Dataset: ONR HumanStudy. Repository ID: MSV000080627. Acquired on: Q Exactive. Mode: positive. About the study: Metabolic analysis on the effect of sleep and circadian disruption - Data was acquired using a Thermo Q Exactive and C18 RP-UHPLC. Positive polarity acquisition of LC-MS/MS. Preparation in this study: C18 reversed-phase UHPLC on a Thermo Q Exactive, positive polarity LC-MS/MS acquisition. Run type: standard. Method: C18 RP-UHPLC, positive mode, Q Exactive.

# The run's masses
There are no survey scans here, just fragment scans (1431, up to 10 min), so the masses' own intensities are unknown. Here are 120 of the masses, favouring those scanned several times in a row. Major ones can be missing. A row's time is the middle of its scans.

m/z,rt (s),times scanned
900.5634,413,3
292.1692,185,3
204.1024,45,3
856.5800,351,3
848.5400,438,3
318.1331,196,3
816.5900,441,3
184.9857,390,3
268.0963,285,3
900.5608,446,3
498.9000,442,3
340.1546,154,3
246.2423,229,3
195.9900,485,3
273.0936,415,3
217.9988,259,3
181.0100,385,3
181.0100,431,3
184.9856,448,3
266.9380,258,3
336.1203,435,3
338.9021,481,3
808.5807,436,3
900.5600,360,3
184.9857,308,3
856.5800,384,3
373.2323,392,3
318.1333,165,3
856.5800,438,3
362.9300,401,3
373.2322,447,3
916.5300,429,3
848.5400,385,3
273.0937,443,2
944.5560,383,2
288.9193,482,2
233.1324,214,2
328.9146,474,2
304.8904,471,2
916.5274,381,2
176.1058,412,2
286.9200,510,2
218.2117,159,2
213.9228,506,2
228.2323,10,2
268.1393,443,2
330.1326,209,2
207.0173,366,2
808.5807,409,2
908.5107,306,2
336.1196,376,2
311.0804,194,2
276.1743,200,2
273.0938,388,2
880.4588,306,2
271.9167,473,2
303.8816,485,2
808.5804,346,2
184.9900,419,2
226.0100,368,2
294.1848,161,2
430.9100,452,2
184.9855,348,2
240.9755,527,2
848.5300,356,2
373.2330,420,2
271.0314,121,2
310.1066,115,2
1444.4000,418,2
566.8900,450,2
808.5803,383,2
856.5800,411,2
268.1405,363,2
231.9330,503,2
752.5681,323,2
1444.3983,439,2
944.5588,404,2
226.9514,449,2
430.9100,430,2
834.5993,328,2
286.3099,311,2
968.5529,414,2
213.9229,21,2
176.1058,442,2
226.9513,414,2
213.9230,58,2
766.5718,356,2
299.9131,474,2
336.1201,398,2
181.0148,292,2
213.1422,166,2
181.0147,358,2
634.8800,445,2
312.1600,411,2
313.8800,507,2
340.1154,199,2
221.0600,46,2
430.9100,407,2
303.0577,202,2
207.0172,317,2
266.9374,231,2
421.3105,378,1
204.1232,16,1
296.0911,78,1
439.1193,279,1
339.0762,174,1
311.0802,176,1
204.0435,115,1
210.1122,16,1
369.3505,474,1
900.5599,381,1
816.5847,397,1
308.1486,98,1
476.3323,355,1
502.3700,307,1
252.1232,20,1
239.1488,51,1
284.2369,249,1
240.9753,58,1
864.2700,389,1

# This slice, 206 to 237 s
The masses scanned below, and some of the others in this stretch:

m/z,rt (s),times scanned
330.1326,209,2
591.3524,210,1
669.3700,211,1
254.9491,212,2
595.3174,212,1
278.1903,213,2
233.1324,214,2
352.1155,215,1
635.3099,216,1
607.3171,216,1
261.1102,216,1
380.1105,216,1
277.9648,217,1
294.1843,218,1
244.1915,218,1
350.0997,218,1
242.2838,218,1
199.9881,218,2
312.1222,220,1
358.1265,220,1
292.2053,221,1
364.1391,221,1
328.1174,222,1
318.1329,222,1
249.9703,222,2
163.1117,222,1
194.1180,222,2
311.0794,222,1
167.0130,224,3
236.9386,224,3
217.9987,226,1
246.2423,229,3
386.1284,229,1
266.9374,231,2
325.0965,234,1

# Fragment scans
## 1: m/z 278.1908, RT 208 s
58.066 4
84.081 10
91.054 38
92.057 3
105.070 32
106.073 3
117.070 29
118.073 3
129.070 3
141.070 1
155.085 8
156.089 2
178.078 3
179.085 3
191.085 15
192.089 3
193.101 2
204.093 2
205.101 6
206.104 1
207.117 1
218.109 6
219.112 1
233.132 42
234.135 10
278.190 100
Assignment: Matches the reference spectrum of Amitriptyline. Formula C20H23N, ion [M+H]+, structure CN(C)CCC=C1c2ccccc2CCc2ccccc21. Compound class: Benzenoids / Dibenzocycloheptenes.
Peak formulas, by exact mass:
58.066: C3H8N+ dimethyliminium
84.081: C5H10N+
91.054: C7H7+ benzyl/tropylium
105.070: C8H9+
117.070: C9H9+
129.070: C10H9+
141.070: C11H9+
155.085: C12H11+
179.085: C14H11+ (C6H13N lost)
191.085: C15H11+ (C5H13N lost)
193.101: C15H13+ (C5H11N lost)
205.101: C16H13+ (*C=C1c2ccccc2CCc2ccccc21)
207.117: C16H15+ (*C=C1c2ccccc2CCc2ccccc21)
218.109: C17H14+•
233.132: C18H17+ (C2H7N lost)
278.190: C20H24N+ precursor

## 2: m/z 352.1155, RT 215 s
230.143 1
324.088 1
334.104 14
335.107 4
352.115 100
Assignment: Ion C18H19NNaO5+, likely [M+Na]+ of C18H19NO5; structure open. Estimated probability 0.74.
Peak formulas, by exact mass:
334.104: C18H17NNaO4+ (H2O lost)
352.115: C18H19NNaO5+ precursor

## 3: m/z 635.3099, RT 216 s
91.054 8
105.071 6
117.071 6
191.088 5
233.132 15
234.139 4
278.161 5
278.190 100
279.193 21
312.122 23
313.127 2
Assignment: Formula: undetermined. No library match.

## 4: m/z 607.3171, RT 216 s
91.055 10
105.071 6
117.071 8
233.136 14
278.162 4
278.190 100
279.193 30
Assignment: Formula: undetermined. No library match.

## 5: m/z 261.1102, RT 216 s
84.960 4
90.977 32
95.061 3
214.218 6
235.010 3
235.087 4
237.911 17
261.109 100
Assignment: Likely inorganic or metal-containing ion. This scan alone may not settle the call. Estimated probability 0.74.

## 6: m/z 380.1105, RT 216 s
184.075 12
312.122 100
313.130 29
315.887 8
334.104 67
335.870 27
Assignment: Ion C19H19NNaO6+, likely [M+Na]+ of C19H19NO6; structure open. This ion alone may not settle the call. Estimated probability 0.81.
Peak formulas, by exact mass:
184.075: C12H10NO+
313.130: C18H19NO4+•
334.104: C18H17NNaO4+ (CH2O2 lost)

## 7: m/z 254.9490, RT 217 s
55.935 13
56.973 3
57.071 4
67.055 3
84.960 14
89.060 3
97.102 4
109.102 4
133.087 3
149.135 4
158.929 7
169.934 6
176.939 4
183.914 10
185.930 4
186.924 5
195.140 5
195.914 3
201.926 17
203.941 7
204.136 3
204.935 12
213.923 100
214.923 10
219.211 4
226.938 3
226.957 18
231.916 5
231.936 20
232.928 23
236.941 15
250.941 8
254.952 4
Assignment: Likely inorganic or metal-containing ion. Estimated probability 0.80.

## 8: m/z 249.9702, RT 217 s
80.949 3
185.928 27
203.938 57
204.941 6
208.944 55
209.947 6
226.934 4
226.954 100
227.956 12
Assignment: Likely inorganic or metal-containing ion. Estimated probability 0.80.

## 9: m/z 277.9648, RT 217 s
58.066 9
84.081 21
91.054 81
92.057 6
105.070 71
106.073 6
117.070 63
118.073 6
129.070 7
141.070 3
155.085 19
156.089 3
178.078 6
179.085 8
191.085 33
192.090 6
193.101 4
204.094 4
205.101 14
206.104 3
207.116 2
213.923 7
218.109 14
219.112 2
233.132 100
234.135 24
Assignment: Likely inorganic or metal-containing ion. This scan alone may not settle the call. Estimated probability 0.78.

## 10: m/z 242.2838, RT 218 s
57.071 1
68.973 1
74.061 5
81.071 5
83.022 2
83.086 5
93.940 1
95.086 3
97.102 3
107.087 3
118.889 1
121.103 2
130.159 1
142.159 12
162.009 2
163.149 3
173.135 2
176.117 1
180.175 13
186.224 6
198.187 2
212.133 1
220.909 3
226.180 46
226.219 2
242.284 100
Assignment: The ion is C16H36N+. This scan alone may not settle the call.

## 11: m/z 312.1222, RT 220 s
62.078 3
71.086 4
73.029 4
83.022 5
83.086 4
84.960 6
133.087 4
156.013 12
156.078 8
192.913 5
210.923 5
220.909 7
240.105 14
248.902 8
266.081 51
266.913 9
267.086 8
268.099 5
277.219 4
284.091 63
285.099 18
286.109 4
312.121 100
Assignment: Ion C18H18NO4+, likely [M+H]+ of C18H17NO4; structure open. This scan alone may not settle the call. Estimated probability 0.87.
Peak formulas, by exact mass:
71.086: C5H11+
73.029: C3H5O2+
83.086: C6H11+
266.081: C16H12NO3+ (C2H6O lost)
284.091: C16H14NO4+ (C2H4 lost)
285.099: C16H15NO4+•
286.109: C16H16NO4+ (C2H2 lost)
312.121: C18H18NO4+ precursor

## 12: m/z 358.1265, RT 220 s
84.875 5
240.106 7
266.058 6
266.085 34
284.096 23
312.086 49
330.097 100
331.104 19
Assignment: Appears at about the same time as scan 6, and together they fit one molecule, C19H19NO6, as [M+Na]+ there and [M+H]+ here. So this ion is probably C19H20NO6+.
Peak formulas, by exact mass:
312.086: C17H14NO5+ (C2H6O lost)
330.097: C17H16NO6+ (C2H4 lost)
331.104: C17H17NO6+•
Possible structures for C19H19NO6 [M+H]+ (probability):
CCOC(=O)c1cn2c(cc1=O)-c1cc3c(cc1CC2)OCC(O)CO3, p=10%
none of these, p=90%

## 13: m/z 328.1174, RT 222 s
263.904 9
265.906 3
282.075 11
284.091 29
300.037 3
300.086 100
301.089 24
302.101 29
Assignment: Mass differences fit C2H4 to 300.086, C2H6O to 282.075. Tentative formulas, best first: C18H18NO5+ 0.82. If right, neutral C18H17NO5, [M+H]+. If C18H18NO5+: fragments: 302.101 C16H16NO5+, 300.086 C16H14NO5+, 284.091 C16H14NO4+, 282.075 C16H12NO4+. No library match.

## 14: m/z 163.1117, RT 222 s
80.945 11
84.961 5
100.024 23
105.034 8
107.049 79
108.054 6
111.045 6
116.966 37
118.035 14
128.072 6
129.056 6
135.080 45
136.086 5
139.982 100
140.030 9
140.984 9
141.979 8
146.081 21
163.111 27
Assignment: Best ion formula, uncertain: C11H15O+. Possibly formed in the source. Much of the strong signal is not assigned to this ion.

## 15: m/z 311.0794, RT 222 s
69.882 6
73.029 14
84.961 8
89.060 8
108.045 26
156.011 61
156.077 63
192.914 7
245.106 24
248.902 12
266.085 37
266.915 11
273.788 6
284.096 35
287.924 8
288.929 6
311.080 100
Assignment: [M+H]+ of C12H14N4O4S; best candidate, uncertain: Sulfadimethoxine, COc1cc(NS(=O)(=O)c2ccc(N)cc2)nc(OC)n1. Estimated probability 0.68. Class: Benzene and substituted derivatives.
Peak formulas, by exact mass:
73.029: C3H5O2+
89.060: C4H9O2+
108.045: C6H6NO+
156.011: C6H6NO2S+
156.077: C6H10N3O2+
311.080: C12H15N4O4S+ precursor
Possible structures for C12H14N4O4S [M+H]+ (probability):
Sulfadimethoxine, COc1cc(NS(=O)(=O)c2ccc(N)cc2)nc(OC)n1, p=68%
sulphamoprine, COc1cc(OC)nc(NS(=O)(=O)c2ccc(N)cc2)n1, p=19%
Sulfadoxine, COc1ncnc(NS(=O)(=O)c2ccc(N)cc2)c1OC, p=7%
none of these, p=6%

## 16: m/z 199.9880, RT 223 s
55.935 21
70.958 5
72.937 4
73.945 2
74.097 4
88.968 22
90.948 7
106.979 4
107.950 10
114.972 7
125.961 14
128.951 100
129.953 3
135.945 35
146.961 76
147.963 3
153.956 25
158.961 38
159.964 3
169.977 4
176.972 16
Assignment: Likely inorganic or metal-containing ion. Estimated probability 0.80.

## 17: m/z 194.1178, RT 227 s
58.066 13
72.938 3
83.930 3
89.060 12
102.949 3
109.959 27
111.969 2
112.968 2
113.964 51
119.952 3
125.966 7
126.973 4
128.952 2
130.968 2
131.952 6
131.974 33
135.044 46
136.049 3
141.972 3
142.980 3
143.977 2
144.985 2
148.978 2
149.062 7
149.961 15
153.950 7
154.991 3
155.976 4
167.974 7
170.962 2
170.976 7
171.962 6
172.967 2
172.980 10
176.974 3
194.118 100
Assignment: Best ion formula, uncertain: C11H16NO2+.

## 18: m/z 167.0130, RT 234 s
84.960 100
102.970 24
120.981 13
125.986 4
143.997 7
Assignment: Likely inorganic or metal-containing ion. Estimated probability 0.80.

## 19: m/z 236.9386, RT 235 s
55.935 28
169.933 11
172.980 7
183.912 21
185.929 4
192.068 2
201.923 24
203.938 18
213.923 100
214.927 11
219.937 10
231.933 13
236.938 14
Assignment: Likely inorganic or metal-containing ion. Estimated probability 0.80.

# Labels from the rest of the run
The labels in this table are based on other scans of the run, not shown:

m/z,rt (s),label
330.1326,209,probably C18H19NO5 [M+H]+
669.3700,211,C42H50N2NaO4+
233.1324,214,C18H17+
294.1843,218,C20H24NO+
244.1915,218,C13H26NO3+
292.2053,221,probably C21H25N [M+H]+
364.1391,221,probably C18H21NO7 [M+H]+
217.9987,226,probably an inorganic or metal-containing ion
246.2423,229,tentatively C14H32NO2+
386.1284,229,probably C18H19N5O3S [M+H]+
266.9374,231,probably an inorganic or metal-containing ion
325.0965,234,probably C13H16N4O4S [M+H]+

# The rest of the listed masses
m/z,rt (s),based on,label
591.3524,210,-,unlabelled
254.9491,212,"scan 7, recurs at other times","probably an inorganic or metal-containing ion (perhaps background, or a peak's tail)"
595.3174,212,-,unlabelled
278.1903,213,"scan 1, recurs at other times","putatively Amitriptyline, C20H23N [M+H]+ (perhaps background, or a peak's tail)"
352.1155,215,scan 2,probably C18H19NO5 [M+Na]+
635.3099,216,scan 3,unlabelled
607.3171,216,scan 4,unlabelled
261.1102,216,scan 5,probably an inorganic or metal-containing ion
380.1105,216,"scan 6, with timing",probably [M+Na]+ of the molecule that gives 358.1265 (C19H19NO6)
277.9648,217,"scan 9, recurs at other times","probably an inorganic or metal-containing ion (perhaps background, or a peak's tail)"
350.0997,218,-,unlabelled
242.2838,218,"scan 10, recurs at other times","probably C16H36N+ (perhaps background, or a peak's tail)"
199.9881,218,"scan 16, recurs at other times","probably an inorganic or metal-containing ion (perhaps background, or a peak's tail)"
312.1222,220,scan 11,probably C18H17NO4 [M+H]+
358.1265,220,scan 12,probably C19H19NO6 [M+H]+
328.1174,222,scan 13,unlabelled
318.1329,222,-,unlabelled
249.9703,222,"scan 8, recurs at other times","probably an inorganic or metal-containing ion (perhaps background, or a peak's tail)"
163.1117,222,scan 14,tentatively C11H15O+ (the spectrum may be mixed)
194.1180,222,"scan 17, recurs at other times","tentatively C11H16NO2+ (perhaps background, or a peak's tail)"
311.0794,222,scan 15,"tentatively Sulfadimethoxine, C12H14N4O4S [M+H]+, often an added standard"
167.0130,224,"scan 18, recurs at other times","probably an inorganic or metal-containing ion (perhaps background, or a peak's tail)"
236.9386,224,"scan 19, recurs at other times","probably an inorganic or metal-containing ion (perhaps background, or a peak's tail)"

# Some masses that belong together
- At 220 s, 2 masses probably come from one molecule, C19H19NO6: 358.1265 [M+H]+ and 380.1105 [M+Na]+.